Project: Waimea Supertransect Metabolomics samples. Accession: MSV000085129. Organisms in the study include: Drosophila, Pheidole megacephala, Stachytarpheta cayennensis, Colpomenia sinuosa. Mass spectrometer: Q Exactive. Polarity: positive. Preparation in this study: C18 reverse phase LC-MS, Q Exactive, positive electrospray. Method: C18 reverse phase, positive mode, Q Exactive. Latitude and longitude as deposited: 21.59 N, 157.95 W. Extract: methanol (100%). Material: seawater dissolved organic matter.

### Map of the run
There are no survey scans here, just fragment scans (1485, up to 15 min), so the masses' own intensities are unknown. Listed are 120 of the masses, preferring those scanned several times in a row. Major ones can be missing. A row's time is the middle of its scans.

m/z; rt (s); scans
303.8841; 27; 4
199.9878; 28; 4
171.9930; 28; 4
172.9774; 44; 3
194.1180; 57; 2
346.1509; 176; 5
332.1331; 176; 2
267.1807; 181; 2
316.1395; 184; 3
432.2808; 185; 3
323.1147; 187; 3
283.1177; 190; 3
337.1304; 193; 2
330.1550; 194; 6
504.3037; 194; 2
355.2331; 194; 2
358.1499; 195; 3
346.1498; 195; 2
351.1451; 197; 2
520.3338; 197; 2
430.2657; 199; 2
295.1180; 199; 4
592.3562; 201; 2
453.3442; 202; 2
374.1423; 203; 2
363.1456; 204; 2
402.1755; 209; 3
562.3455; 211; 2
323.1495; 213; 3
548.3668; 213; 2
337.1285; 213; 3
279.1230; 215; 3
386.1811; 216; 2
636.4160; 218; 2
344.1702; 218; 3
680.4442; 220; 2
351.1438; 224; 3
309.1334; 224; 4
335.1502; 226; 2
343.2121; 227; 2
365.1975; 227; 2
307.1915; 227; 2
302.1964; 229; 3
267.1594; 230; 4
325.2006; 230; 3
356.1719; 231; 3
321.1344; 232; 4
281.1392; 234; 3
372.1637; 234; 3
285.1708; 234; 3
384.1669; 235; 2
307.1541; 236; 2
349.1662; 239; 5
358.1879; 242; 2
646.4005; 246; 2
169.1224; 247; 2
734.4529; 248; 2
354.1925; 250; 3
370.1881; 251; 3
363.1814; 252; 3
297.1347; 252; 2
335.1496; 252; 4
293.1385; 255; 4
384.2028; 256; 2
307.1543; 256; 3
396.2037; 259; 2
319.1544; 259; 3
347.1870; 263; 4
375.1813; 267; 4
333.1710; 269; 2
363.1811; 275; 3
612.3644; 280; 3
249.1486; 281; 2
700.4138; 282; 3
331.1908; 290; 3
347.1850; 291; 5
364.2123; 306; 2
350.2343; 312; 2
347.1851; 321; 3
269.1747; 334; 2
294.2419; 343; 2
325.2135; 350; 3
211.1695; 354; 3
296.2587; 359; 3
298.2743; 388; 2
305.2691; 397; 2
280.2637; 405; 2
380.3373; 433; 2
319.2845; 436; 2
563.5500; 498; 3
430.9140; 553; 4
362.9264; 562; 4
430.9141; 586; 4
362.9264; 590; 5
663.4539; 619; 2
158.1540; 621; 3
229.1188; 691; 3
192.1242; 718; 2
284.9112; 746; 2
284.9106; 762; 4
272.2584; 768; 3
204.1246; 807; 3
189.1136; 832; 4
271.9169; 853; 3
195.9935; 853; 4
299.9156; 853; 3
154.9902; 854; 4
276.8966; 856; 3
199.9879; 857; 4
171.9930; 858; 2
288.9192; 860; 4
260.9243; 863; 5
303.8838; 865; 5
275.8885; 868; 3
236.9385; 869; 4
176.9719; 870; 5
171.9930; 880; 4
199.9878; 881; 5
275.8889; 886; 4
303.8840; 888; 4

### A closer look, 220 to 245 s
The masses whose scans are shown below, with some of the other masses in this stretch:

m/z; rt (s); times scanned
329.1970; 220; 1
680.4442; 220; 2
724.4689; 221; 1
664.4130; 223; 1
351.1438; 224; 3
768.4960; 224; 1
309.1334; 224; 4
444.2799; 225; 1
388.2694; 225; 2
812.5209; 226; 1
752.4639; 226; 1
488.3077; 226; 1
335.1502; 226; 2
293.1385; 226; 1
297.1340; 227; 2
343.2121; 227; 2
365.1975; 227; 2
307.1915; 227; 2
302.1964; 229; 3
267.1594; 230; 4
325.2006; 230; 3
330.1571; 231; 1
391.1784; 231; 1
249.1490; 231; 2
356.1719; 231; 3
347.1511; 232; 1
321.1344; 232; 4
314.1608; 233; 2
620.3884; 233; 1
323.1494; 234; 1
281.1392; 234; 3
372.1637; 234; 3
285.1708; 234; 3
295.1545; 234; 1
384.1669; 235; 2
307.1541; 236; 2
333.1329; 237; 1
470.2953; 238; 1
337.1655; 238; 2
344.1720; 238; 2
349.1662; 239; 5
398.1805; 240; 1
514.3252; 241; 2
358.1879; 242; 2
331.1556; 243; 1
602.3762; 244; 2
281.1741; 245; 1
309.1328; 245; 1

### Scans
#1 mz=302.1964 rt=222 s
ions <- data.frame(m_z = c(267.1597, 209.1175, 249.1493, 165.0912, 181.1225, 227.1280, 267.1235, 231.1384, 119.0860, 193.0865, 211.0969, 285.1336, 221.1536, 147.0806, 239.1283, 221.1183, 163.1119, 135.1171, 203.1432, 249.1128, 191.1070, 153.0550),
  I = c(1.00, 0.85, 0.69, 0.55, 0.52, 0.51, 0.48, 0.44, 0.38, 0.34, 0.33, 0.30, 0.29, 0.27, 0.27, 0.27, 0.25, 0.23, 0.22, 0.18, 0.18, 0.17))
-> Likely formula C15H24O5 ([M+NH4]+, ion C15H28NO5+). (p = 0.94).
Fragment ions: 267.1597 = C15H23O4+ (H2O + NH3 lost); 249.1493 = C15H21O3+ (2 H2O + NH3 lost); 239.1283 = C13H19O4+; 231.1384 = C15H19O2+; 227.1280 = C12H19O4+ (C3H9NO lost); 221.1536 = C14H21O2+; 221.1183 = C13H17O3+; 209.1175 = C12H17O3+; 203.1432 = C14H19O+; 191.1070 = C12H15O2+; 181.1225 = C11H17O2+ (C4H11NO3 lost); 165.0912 = C10H13O2+; 163.1119 = C11H15O+; 153.0550 = C8H9O3+; 147.0806 = C10H11O+; 135.1171 = C10H15+ (C5H13NO5 lost); 119.0860 = C9H11+

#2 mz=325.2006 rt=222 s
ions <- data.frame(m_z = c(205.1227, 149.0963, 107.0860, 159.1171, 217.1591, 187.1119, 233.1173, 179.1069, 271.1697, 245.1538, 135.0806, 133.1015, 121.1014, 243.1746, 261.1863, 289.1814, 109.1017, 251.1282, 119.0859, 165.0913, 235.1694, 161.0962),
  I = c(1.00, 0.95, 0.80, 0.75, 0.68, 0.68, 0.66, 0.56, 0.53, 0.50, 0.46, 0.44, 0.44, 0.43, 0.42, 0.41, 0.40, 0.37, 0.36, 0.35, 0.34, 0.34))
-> The ion is C18H29O5+. (p = 1.00).
Fragment ions: 289.1814 = C18H25O3+ (2 H2O lost); 271.1697 = C18H23O2+ (3 H2O lost); 261.1863 = C17H25O2+ (CH2O2 + H2O lost); 251.1282 = C14H19O4+ (C4H10O lost); 245.1538 = C16H21O2+; 243.1746 = C17H23O+; 235.1694 = C15H23O2+ (C3H6O3 lost); 217.1591 = C15H21O+ (C3H8O4 lost); 205.1227 = C13H17O2+ (C5H12O3 lost); 179.1069 = C11H15O2+ (C7H14O3 lost); 165.0913 = C10H13O2+ (C8H16O3 lost); 161.0962 = C11H13O+ (C7H16O4 lost); 159.1171 = C12H15+ (C6H14O5 lost); 149.0963 = C10H13O+ (C8H16O4 lost); 135.0806 = C9H11O+ (C9H18O4 lost); 133.1015 = C10H13+ (C8H16O5 lost); 121.1014 = C9H13+; 119.0859 = C9H11+; 109.1017 = C8H13+; 107.0860 = C8H11+

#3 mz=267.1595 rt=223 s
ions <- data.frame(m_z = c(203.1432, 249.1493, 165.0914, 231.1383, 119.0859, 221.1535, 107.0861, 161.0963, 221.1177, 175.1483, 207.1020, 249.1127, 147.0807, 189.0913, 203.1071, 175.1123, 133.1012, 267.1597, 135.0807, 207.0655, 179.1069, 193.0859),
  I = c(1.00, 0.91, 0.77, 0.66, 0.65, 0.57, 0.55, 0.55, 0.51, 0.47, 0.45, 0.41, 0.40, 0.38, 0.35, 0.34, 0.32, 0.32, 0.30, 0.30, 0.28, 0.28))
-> Comes out with scan 1, and together they fit one molecule, C15H24O5, as [M+NH4]+ there and [M+H-H2O]+ here. The ion is then C15H23O4+.
Fragment ions: 267.1597 = C15H23O4+ precursor; 249.1493 = C15H21O3+ (H2O lost); 231.1383 = C15H19O2+ (2 H2O lost); 221.1535 = C14H21O2+ (CH2O2 lost); 221.1177 = C13H17O3+ (C2H6O lost); 207.1020 = C12H15O3+ (C3H8O lost); 203.1432 = C14H19O+ (CH2O2 + H2O lost); 203.1071 = C13H15O2+; 193.0859 = C11H13O3+ (C4H10O lost); 189.0913 = C12H13O2+; 179.1069 = C11H15O2+ (C4H8O2 lost); 175.1483 = C13H19+ (C2H4O4 lost); 175.1123 = C12H15O+ (C3H8O3 lost); 165.0914 = C10H13O2+ (C5H10O2 lost); 161.0963 = C11H13O+ (C4H10O3 lost); 147.0807 = C10H11O+ (C5H12O3 lost); 135.0807 = C9H11O+ (C6H12O3 lost); 133.1012 = C10H13+ (C5H10O4 lost); 119.0859 = C9H11+ (C6H12O4 lost); 107.0861 = C8H11+ (C7H12O4 lost)

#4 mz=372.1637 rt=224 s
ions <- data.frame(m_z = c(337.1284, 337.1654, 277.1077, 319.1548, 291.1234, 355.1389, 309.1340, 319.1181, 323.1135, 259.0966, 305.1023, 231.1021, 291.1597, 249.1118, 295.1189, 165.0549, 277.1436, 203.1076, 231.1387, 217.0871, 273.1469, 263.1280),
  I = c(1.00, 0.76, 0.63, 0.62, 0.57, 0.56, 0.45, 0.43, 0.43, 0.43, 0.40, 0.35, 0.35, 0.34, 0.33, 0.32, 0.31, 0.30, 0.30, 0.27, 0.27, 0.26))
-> Likely formula C17H22O8 ([M+NH4]+, ion C17H26NO8+). (p = 0.97).
Fragment ions: 355.1389 = C17H23O8+ (NH3 lost); 337.1284 = C17H21O7+ (H2O + NH3 lost); 323.1135 = C16H19O7+; 319.1181 = C17H19O6+ (2 H2O + NH3 lost); 309.1340 = C16H21O6+ (CH5NO2 lost); 305.1023 = C16H17O6+; 295.1189 = C15H19O6+ (C2H7NO2 lost); 291.1234 = C16H19O5+; 277.1436 = C16H21O4+ (CH5NO4 lost); 277.1077 = C15H17O5+; 263.1280 = C15H19O4+ (C2H7NO4 lost); 259.0966 = C15H15O4+; 231.1387 = C15H19O2+ (C2H7NO6 lost); 231.1021 = C14H15O3+; 203.1076 = C13H15O2+ (C4H11NO6 lost); 165.0549 = C9H9O3+

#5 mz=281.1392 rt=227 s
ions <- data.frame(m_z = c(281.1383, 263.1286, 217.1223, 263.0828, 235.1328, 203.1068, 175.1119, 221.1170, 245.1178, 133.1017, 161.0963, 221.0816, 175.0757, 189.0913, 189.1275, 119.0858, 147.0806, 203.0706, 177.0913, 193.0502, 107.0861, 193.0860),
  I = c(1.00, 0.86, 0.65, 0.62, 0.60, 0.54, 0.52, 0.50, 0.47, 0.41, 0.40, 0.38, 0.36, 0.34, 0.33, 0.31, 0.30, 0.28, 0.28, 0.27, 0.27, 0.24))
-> Likely formula C15H20O5 ([M+H]+, ion C15H21O5+). (p = 0.89).
Fragment ions: 281.1383 = C15H21O5+ precursor; 263.1286 = C15H19O4+ (H2O lost); 245.1178 = C15H17O3+ (2 H2O lost); 221.0816 = C12H13O4+ (C3H8O lost); 217.1223 = C14H17O2+ (CH2O2 + H2O lost); 203.1068 = C13H15O2+ (C2H6O3 lost); 203.0706 = C12H11O3+; 193.0860 = C11H13O3+ (C4H8O2 lost); 193.0502 = C10H9O4+ (C5H12O lost); 189.1275 = C13H17O+ (C2H4O4 lost); 189.0913 = C12H13O2+ (C3H8O3 lost); 177.0913 = C11H13O2+ (C4H8O3 lost); 175.1119 = C12H15O+ (C3H6O4 lost); 175.0757 = C11H11O2+ (C4H10O3 lost); 161.0963 = C11H13O+ (C4H8O4 lost); 147.0806 = C10H11O+ (C5H10O4 lost); 133.1017 = C10H13+ (C5H8O5 lost); 119.0858 = C9H11+ (C6H10O5 lost); 107.0861 = C8H11+ (C7H10O5 lost)

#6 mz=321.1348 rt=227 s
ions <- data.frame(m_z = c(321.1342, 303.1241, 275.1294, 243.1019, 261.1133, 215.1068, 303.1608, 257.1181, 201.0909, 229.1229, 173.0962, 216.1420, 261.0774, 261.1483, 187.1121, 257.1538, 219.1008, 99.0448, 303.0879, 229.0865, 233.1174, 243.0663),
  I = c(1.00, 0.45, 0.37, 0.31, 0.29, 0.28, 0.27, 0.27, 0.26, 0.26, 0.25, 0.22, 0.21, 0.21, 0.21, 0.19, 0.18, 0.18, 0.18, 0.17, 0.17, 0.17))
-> Likely formula C17H20O6 ([M+H]+, ion C17H21O6+). (p = 0.79).
Fragment ions: 321.1342 = C17H21O6+ precursor; 303.1241 = C17H19O5+ (H2O lost); 275.1294 = C16H19O4+ (CH2O2 lost); 261.1133 = C15H17O4+ (C2H4O2 lost); 261.0774 = C14H13O5+ (C3H8O lost); 257.1181 = C16H17O3+ (CH2O2 + H2O lost); 243.1019 = C15H15O3+ (C2H6O3 lost); 243.0663 = C14H11O4+; 233.1174 = C14H17O3+ (C3H4O3 lost); 229.1229 = C15H17O2+ (C2H4O4 lost); 229.0865 = C14H13O3+ (C3H8O3 lost); 215.1068 = C14H15O2+ (C3H6O4 lost); 201.0909 = C13H13O2+ (C4H8O4 lost); 187.1121 = C13H15O+ (C4H6O5 lost); 173.0962 = C12H13O+ (C5H8O5 lost); 99.0448 = C5H7O2+

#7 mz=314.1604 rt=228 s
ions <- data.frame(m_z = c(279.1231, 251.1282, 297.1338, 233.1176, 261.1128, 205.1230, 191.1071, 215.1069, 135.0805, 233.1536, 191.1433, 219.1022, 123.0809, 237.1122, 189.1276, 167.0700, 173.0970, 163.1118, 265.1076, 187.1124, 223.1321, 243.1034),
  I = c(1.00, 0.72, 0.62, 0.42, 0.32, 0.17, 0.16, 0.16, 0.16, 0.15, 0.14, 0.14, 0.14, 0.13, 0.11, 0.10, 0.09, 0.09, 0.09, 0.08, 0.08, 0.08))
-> Level 3: related to the [M+NH4]+ ion of Ambrosic acid, C=C(C(=O)O)C1CC2(C)C(=O)CCC23OC1CC3C, with +O2 (+31.9898 Da). That gives C15H20O6 ([M+NH4]+). The link is tentative.
Fragment ions: 297.1338 = C15H21O6+ (NH3 lost); 279.1231 = C15H19O5+ (H2O + NH3 lost); 261.1128 = C15H17O4+ (2 H2O + NH3 lost); 251.1282 = C14H19O4+ (CH5NO2 lost); 243.1034 = C15H15O3+; 233.1176 = C14H17O3+; 219.1022 = C13H15O3+; 215.1069 = C14H15O2+; 205.1230 = C13H17O2+ (C2H7NO4 lost); 191.1433 = C13H19O+ (C2H5NO5 lost); 191.1071 = C12H15O2+ (C3H9NO4 lost); 187.1124 = C13H15O+; 173.0970 = C12H13O+; 123.0809 = C8H11O+ (C7H13NO5 lost)

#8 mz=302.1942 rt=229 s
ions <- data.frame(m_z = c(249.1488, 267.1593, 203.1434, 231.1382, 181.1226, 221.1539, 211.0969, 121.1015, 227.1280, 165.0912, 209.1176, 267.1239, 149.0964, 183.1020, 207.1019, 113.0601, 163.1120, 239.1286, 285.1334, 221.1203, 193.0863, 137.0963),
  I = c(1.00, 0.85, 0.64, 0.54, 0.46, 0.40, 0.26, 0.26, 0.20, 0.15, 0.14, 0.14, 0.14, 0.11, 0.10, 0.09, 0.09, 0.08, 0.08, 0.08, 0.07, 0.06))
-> Mass differences fit H2O + NH3 to 267.1593. Fragments with one fitting formula: 121.1015 C9H13+. No formula scored well. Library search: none.

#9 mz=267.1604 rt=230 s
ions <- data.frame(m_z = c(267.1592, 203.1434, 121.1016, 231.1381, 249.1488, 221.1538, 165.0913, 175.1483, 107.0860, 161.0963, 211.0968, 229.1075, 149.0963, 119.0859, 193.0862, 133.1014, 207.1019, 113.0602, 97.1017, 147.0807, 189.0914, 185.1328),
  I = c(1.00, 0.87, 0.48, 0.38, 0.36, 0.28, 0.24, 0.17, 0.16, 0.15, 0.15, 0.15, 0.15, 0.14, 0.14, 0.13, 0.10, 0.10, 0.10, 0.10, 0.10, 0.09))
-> Appears at about the same time as scan 1, and the two masses fit one molecule, C15H24O5, as [M+NH4]+ there and [M+H-H2O]+ here. The ion is then C15H23O4+.
Fragment ions: 267.1592 = C15H23O4+ precursor; 249.1488 = C15H21O3+ (H2O lost); 231.1381 = C15H19O2+ (2 H2O lost); 221.1538 = C14H21O2+ (CH2O2 lost); 211.0968 = C11H15O4+ (C4H8 lost); 207.1019 = C12H15O3+ (C3H8O lost); 203.1434 = C14H19O+ (CH2O2 + H2O lost); 193.0862 = C11H13O3+ (C4H10O lost); 189.0914 = C12H13O2+; 185.1328 = C14H17+; 175.1483 = C13H19+ (C2H4O4 lost); 165.0913 = C10H13O2+ (C5H10O2 lost); 161.0963 = C11H13O+ (C4H10O3 lost); 149.0963 = C10H13O+ (C5H10O3 lost); 147.0807 = C10H11O+ (C5H12O3 lost); 133.1014 = C10H13+ (C5H10O4 lost); 121.1016 = C9H13+ (C6H10O4 lost); 119.0859 = C9H11+ (C6H12O4 lost); 113.0602 = C6H9O2+ (C9H14O2 lost); 107.0860 = C8H11+ (C7H12O4 lost); 97.1017 = C7H13+ (C8H10O4 lost)

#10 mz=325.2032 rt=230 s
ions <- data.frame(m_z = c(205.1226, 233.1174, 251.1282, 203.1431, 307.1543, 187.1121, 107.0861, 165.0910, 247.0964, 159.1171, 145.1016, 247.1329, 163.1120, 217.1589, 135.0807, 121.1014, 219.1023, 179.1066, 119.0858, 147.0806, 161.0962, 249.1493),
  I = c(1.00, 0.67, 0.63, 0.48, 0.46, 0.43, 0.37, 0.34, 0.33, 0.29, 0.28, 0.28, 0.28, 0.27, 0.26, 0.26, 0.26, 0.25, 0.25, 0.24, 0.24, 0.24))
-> Likely formula C18H28O5 ([M+H]+, ion C18H29O5+). (p = 0.83).
Fragment ions: 251.1282 = C14H19O4+ (C4H10O lost); 249.1493 = C15H21O3+ (C3H8O2 lost); 247.1329 = C15H19O3+; 217.1589 = C15H21O+ (C3H8O4 lost); 205.1226 = C13H17O2+ (C5H12O3 lost); 203.1431 = C14H19O+ (C4H10O4 lost); 179.1066 = C11H15O2+ (C7H14O3 lost); 165.0910 = C10H13O2+ (C8H16O3 lost); 163.1120 = C11H15O+ (C7H14O4 lost); 161.0962 = C11H13O+ (C7H16O4 lost); 159.1171 = C12H15+ (C6H14O5 lost); 147.0806 = C10H11O+ (C8H18O4 lost); 145.1016 = C11H13+ (C7H16O5 lost); 135.0807 = C9H11O+ (C9H18O4 lost); 121.1014 = C9H13+; 119.0858 = C9H11+; 107.0861 = C8H11+

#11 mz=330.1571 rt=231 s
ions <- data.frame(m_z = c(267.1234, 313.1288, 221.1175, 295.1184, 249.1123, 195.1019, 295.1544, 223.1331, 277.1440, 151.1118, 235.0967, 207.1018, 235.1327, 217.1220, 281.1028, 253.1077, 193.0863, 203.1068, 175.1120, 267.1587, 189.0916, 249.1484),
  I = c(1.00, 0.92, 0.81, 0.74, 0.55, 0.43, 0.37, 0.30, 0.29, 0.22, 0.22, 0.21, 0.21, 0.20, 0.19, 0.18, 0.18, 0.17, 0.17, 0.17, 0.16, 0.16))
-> Likely formula C15H20O7 ([M+NH4]+, ion C15H24NO7+). (p = 0.96).
Fragment ions: 313.1288 = C15H21O7+ (NH3 lost); 295.1184 = C15H19O6+ (H2O + NH3 lost); 281.1028 = C14H17O6+; 267.1234 = C14H19O5+ (CH5NO2 lost); 253.1077 = C13H17O5+ (C2H7NO2 lost); 249.1123 = C14H17O4+; 235.0967 = C13H15O4+; 223.1331 = C13H19O3+ (C2H5NO4 lost); 221.1175 = C13H17O3+ (C2H7NO4 lost); 207.1018 = C12H15O3+ (C3H9NO4 lost); 203.1068 = C13H15O2+; 195.1019 = C11H15O3+ (C4H9NO4 lost); 193.0863 = C11H13O3+ (C4H11NO4 lost); 189.0916 = C12H13O2+; 175.1120 = C12H15O+ (C3H9NO6 lost); 151.1118 = C10H15O+ (C5H9NO6 lost)

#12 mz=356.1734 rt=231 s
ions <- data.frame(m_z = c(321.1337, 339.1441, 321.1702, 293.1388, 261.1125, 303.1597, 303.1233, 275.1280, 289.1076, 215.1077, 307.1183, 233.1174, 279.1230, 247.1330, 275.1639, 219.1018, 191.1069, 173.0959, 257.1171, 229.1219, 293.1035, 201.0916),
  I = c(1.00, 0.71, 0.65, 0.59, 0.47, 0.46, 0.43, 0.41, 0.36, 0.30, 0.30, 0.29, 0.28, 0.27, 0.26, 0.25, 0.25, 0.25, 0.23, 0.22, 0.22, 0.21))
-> Probably not a sample metabolite as such: calcium adduct ion, CaC13H32O8+. This scan alone may not settle the call. (p = 0.67)

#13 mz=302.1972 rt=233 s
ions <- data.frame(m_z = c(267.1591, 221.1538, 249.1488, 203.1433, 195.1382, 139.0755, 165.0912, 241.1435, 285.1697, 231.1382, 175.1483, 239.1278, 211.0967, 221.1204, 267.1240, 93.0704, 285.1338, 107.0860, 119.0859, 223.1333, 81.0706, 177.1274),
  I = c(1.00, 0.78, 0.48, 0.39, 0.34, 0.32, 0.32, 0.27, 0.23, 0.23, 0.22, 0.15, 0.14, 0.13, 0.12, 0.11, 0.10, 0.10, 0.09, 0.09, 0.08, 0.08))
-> Likely formula C15H24O5 ([M+NH4]+, ion C15H28NO5+). (p = 0.98).
Fragment ions: 285.1697 = C15H25O5+ (NH3 lost); 267.1591 = C15H23O4+ (H2O + NH3 lost); 249.1488 = C15H21O3+ (2 H2O + NH3 lost); 241.1435 = C13H21O4+ (C2H7NO lost); 239.1278 = C13H19O4+; 231.1382 = C15H19O2+; 223.1333 = C13H19O3+; 221.1538 = C14H21O2+; 203.1433 = C14H19O+; 195.1382 = C12H19O2+ (C3H9NO3 lost); 177.1274 = C12H17O+; 175.1483 = C13H19+; 165.0912 = C10H13O2+; 139.0755 = C8H11O2+ (C7H17NO3 lost); 119.0859 = C9H11+; 107.0860 = C8H11+ (C7H17NO5 lost); 93.0704 = C7H9+; 81.0706 = C6H9+

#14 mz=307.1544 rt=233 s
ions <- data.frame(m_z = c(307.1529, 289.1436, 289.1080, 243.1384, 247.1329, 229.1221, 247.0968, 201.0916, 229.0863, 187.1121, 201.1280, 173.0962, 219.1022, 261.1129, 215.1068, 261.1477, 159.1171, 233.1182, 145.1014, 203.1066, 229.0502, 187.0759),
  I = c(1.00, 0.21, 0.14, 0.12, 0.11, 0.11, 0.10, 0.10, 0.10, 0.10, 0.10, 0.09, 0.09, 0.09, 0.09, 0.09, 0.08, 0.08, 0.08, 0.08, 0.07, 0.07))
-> Mass differences fit C2H6O to 261.1129, CH2O2 + H2O to 243.1384, C6H10O5 to 145.1014. Fragments with one fitting formula: 159.1171 C12H15+, 145.1014 C11H13+. No formula scored well. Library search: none.

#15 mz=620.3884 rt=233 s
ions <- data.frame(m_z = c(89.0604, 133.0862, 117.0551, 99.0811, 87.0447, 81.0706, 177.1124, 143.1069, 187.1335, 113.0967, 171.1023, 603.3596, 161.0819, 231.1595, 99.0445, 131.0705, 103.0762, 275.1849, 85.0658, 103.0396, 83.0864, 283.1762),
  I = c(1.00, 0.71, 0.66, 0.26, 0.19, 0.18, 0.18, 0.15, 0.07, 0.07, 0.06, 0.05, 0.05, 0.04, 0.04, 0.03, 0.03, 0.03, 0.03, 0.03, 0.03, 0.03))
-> Likely formula C27H54O14 ([M+NH4]+, ion C27H58NO14+). (p = 0.99).
Fragment ions: 603.3596 = C27H55O14+ (NH3 lost); 231.1595 = C12H23O4+; 187.1335 = C10H19O3+; 177.1124 = C8H17O4+; 171.1023 = C9H15O3+; 161.0819 = C7H13O4+; 143.1069 = C8H15O2+; 133.0862 = C6H13O3+; 117.0551 = C5H9O3+; 113.0967 = C7H13O+; 99.0811 = C6H11O+; 89.0604 = C4H9O2+; 87.0447 = C4H7O2+; 81.0706 = C6H9+

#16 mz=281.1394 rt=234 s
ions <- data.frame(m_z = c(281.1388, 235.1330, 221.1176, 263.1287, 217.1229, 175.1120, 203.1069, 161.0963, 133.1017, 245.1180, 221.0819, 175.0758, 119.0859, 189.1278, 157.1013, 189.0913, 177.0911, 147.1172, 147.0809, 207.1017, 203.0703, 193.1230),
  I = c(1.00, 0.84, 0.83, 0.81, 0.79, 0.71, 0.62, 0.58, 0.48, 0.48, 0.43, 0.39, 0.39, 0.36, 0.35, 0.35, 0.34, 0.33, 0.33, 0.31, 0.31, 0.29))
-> The ion is C15H21O5+. (p = 1.00).
Fragment ions: 281.1388 = C15H21O5+ precursor; 263.1287 = C15H19O4+ (H2O lost); 245.1180 = C15H17O3+ (2 H2O lost); 235.1330 = C14H19O3+ (CH2O2 lost); 221.1176 = C13H17O3+ (C2H4O2 lost); 221.0819 = C12H13O4+ (C3H8O lost); 217.1229 = C14H17O2+ (CH2O2 + H2O lost); 207.1017 = C12H15O3+ (C3H6O2 lost); 203.1069 = C13H15O2+ (C2H6O3 lost); 203.0703 = C12H11O3+; 193.1230 = C12H17O2+ (C3H4O3 lost); 189.1278 = C13H17O+ (C2H4O4 lost); 189.0913 = C12H13O2+ (C3H8O3 lost); 177.0911 = C11H13O2+ (C4H8O3 lost); 175.1120 = C12H15O+ (C3H6O4 lost); 175.0758 = C11H11O2+ (C4H10O3 lost); 161.0963 = C11H13O+ (C4H8O4 lost); 157.1013 = C12H13+ (C3H8O5 lost); 147.1172 = C11H15+ (C4H6O5 lost); 147.0809 = C10H11O+ (C5H10O4 lost); 133.1017 = C10H13+ (C5H8O5 lost); 119.0859 = C9H11+ (C6H10O5 lost)

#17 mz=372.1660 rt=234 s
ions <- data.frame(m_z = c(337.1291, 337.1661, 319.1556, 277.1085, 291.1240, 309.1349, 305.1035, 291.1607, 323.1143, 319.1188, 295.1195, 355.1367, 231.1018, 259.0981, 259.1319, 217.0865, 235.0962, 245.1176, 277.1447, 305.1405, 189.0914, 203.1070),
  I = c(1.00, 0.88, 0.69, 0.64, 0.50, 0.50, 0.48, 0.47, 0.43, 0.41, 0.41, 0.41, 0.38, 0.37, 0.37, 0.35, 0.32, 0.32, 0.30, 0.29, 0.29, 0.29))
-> Likely formula C17H22O8 ([M+NH4]+, ion C17H26NO8+). (p = 0.96).
Fragment ions: 337.1291 = C17H21O7+ (H2O + NH3 lost); 323.1143 = C16H19O7+; 319.1188 = C17H19O6+ (2 H2O + NH3 lost); 309.1349 = C16H21O6+ (CH5NO2 lost); 305.1035 = C16H17O6+; 295.1195 = C15H19O6+ (C2H7NO2 lost); 291.1240 = C16H19O5+; 277.1447 = C16H21O4+ (CH5NO4 lost); 277.1085 = C15H17O5+; 259.0981 = C15H15O4+; 245.1176 = C15H17O3+; 231.1018 = C14H15O3+; 203.1070 = C13H15O2+ (C4H11NO6 lost); 189.0914 = C12H13O2+ (C5H13NO6 lost)

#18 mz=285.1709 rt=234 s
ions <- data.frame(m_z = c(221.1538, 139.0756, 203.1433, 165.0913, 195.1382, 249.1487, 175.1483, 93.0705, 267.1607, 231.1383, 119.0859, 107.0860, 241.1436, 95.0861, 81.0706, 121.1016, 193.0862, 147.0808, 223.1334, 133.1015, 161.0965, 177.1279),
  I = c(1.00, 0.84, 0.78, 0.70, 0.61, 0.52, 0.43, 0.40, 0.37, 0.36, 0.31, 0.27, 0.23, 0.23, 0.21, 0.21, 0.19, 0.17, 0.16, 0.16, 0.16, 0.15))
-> The ion is C15H25O5+. (p = 1.00).
Fragment ions: 267.1607 = C15H23O4+ (H2O lost); 249.1487 = C15H21O3+ (2 H2O lost); 241.1436 = C13H21O4+ (C2H4O lost); 231.1383 = C15H19O2+ (3 H2O lost); 223.1334 = C13H19O3+ (C2H6O2 lost); 221.1538 = C14H21O2+ (CH2O2 + H2O lost); 203.1433 = C14H19O+; 195.1382 = C12H19O2+ (C3H6O3 lost); 177.1279 = C12H17O+ (C3H8O4 lost); 175.1483 = C13H19+ (C2H6O5 lost); 165.0913 = C10H13O2+ (C5H12O3 lost); 147.0808 = C10H11O+; 139.0756 = C8H11O2+ (C7H14O3 lost); 133.1015 = C10H13+ (C5H12O5 lost); 121.1016 = C9H13+ (C6H12O5 lost); 119.0859 = C9H11+ (C6H14O5 lost); 107.0860 = C8H11+ (C7H14O5 lost); 95.0861 = C7H11+ (C8H14O5 lost); 93.0705 = C7H9+ (C8H16O5 lost); 81.0706 = C6H9+

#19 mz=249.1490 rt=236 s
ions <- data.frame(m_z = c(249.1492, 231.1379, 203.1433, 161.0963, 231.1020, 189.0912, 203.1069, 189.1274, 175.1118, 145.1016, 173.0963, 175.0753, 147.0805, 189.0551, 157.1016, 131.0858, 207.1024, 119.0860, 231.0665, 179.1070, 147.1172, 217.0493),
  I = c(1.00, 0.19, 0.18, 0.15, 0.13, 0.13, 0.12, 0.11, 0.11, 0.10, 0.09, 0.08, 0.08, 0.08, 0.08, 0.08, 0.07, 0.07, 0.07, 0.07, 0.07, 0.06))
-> This mass peaks at the same time as that of scan 1, and together they fit one molecule, C15H24O5, as [M+NH4]+ there and [M+H-2H2O]+ here. So this ion is probably C15H21O3+.
Fragment ions: 249.1492 = C15H21O3+ precursor; 231.1379 = C15H19O2+ (H2O lost); 207.1024 = C12H15O3+ (C3H6 lost); 203.1433 = C14H19O+ (CH2O2 lost); 203.1069 = C13H15O2+ (C2H6O lost); 189.1274 = C13H17O+ (C2H4O2 lost); 189.0912 = C12H13O2+ (C3H8O lost); 179.1070 = C11H15O2+ (C4H6O lost); 175.1118 = C12H15O+ (C3H6O2 lost); 175.0753 = C11H11O2+ (C4H10O lost); 173.0963 = C12H13O+ (C3H8O2 lost); 161.0963 = C11H13O+ (C4H8O2 lost); 157.1016 = C12H13+ (C3H8O3 lost); 147.1172 = C11H15+ (C4H6O3 lost); 147.0805 = C10H11O+ (C5H10O2 lost); 145.1016 = C11H13+ (C4H8O3 lost); 131.0858 = C10H11+ (C5H10O3 lost); 119.0860 = C9H11+ (C6H10O3 lost)

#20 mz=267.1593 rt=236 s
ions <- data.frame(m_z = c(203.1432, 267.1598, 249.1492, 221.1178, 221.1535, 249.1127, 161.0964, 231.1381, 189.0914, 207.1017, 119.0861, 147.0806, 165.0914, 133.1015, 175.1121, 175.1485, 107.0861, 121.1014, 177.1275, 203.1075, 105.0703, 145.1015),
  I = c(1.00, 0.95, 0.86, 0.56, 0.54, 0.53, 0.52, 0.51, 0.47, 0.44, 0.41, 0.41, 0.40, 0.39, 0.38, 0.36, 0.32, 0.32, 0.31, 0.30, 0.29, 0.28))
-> This mass peaks at the same time as that of scan 1, and together they fit one molecule, C15H24O5, as [M+NH4]+ there and [M+H-H2O]+ here. So this ion is probably C15H23O4+.
Fragment ions: 267.1598 = C15H23O4+ precursor; 249.1492 = C15H21O3+ (H2O lost); 231.1381 = C15H19O2+ (2 H2O lost); 203.1432 = C14H19O+ (CH2O2 + H2O lost); 177.1275 = C12H17O+ (C3H6O3 lost); 175.1485 = C13H19+ (C2H4O4 lost); 175.1121 = C12H15O+ (C3H8O3 lost); 165.0914 = C10H13O2+ (C5H10O2 lost); 161.0964 = C11H13O+ (C4H10O3 lost); 147.0806 = C10H11O+ (C5H12O3 lost); 145.1015 = C11H13+ (C4H10O4 lost); 133.1015 = C10H13+ (C5H10O4 lost); 121.1014 = C9H13+ (C6H10O4 lost); 119.0861 = C9H11+ (C6H12O4 lost); 107.0861 = C8H11+ (C7H12O4 lost); 105.0703 = C8H9+ (C7H14O4 lost)

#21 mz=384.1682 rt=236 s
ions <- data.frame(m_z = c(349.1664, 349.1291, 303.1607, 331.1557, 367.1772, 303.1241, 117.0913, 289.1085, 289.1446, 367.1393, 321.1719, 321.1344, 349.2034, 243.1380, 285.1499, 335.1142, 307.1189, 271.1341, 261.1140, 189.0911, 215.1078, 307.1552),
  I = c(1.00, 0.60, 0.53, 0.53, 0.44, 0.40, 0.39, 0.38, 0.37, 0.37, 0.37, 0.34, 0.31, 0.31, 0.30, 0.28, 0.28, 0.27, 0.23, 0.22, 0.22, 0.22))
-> Likely formula C18H22O8 ([M+NH4]+, ion C18H26NO8+). (p = 0.95).
Fragment ions: 367.1393 = C18H23O8+ (NH3 lost); 349.1291 = C18H21O7+ (H2O + NH3 lost); 335.1142 = C17H19O7+; 321.1344 = C17H21O6+ (CH5NO2 lost); 307.1552 = C17H23O5+ (CH3NO3 lost); 307.1189 = C16H19O6+ (C2H7NO2 lost); 303.1241 = C17H19O5+; 289.1446 = C17H21O4+ (CH5NO4 lost); 289.1085 = C16H17O5+; 271.1341 = C17H19O3+; 261.1140 = C15H17O4+ (C3H9NO4 lost); 243.1380 = C16H19O2+ (C2H7NO6 lost); 215.1078 = C14H15O2+ (C4H11NO6 lost); 189.0911 = C12H13O2+ (C6H13NO6 lost); 117.0913 = C6H13O2+

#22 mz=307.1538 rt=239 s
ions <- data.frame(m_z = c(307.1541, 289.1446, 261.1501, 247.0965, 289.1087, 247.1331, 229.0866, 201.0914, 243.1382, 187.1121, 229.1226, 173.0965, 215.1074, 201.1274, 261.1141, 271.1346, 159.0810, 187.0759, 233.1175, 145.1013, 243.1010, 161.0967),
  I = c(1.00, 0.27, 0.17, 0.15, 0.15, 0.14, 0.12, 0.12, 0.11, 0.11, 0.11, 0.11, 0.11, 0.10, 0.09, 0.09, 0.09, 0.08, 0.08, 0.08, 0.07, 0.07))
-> The ion is C17H23O5+. (p = 1.00).
Fragment ions: 307.1541 = C17H23O5+ precursor; 289.1446 = C17H21O4+ (H2O lost); 271.1346 = C17H19O3+ (2 H2O lost); 261.1501 = C16H21O3+ (CH2O2 lost); 261.1141 = C15H17O4+ (C2H6O lost); 247.1331 = C15H19O3+ (C2H4O2 lost); 247.0965 = C14H15O4+ (C3H8O lost); 243.1382 = C16H19O2+ (CH2O2 + H2O lost); 233.1175 = C14H17O3+ (C3H6O2 lost); 229.1226 = C15H17O2+ (C2H6O3 lost); 229.0866 = C14H13O3+; 215.1074 = C14H15O2+ (C3H8O3 lost); 201.1274 = C14H17O+ (C3H6O4 lost); 201.0914 = C13H13O2+ (C4H10O3 lost); 187.1121 = C13H15O+ (C4H8O4 lost); 187.0759 = C12H11O2+ (C5H12O3 lost); 173.0965 = C12H13O+ (C5H10O4 lost); 161.0967 = C11H13O+ (C6H10O4 lost); 159.0810 = C11H11O+ (C6H12O4 lost); 145.1013 = C11H13+ (C6H10O5 lost)

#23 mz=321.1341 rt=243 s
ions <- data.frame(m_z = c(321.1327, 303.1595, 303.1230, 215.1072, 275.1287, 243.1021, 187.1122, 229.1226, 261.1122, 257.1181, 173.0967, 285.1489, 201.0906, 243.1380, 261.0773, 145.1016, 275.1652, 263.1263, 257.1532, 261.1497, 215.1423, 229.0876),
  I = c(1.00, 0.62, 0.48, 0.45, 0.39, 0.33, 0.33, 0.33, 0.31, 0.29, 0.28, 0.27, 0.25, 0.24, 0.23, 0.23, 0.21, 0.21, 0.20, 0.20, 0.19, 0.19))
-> Mass differences fit CH2O2 to 275.1287, CH2O2 + H2O to 257.1181, C6H8O6 to 145.1016. Fragments with one fitting formula: 145.1016 C11H13+. No formula scored well. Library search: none.

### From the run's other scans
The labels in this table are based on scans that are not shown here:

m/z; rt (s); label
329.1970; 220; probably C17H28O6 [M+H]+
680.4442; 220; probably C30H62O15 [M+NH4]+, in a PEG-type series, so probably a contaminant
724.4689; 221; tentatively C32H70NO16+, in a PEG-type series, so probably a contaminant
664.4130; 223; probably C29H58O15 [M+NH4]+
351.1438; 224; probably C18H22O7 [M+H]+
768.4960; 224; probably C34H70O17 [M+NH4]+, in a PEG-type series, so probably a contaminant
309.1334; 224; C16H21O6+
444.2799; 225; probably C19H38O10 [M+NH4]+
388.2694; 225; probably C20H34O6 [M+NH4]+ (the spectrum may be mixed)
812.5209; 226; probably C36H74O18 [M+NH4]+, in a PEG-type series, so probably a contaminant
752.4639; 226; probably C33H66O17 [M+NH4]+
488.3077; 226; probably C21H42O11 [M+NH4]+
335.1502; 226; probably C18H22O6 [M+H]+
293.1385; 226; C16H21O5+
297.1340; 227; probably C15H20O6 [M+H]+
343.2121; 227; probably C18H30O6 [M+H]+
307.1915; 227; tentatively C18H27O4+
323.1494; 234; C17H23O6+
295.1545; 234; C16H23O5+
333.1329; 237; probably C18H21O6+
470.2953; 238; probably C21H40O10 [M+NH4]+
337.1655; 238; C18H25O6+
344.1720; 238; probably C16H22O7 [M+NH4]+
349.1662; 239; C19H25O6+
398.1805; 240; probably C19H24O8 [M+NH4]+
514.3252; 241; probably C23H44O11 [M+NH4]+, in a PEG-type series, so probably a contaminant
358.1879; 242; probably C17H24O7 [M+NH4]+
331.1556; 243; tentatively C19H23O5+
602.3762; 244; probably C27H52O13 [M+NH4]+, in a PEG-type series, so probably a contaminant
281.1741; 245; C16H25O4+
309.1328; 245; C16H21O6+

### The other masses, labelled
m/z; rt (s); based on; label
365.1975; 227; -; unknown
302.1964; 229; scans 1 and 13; probably C15H24O5 [M+NH4]+
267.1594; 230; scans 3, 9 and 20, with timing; probably [M+H-H2O]+ of the molecule that gives 302.1964 (C15H24O5)
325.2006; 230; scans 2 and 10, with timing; probably [M+H-H2O]+ of the molecule that gives 343.2121 (C18H30O6)
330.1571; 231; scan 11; probably C15H20O7 [M+NH4]+
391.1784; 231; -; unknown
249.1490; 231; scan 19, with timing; probably [M+H-2H2O]+ of the molecule that gives 302.1964 (C15H24O5)
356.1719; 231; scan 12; probably a calcium adduct ion
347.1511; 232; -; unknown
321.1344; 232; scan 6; probably C17H20O6 [M+H]+
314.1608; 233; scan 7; probably C15H20O6 [M+NH4]+
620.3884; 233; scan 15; probably C27H54O14 [M+NH4]+
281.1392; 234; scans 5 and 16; probably C15H20O5 [M+H]+
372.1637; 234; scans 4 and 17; probably C17H22O8 [M+NH4]+
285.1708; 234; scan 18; C15H25O5+
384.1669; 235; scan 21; probably C18H22O8 [M+NH4]+
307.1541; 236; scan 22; C17H23O5+

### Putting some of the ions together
- At 227 s, 2 masses probably come from one molecule, C18H30O6: 343.2121 [M+H]+ and 325.2006 [M+H-H2O]+.
- At 229 s, 3 masses probably come from one molecule, C15H24O5: 302.1964 [M+NH4]+, 267.1594 [M+H-H2O]+ and 249.1490 [M+H-2H2O]+.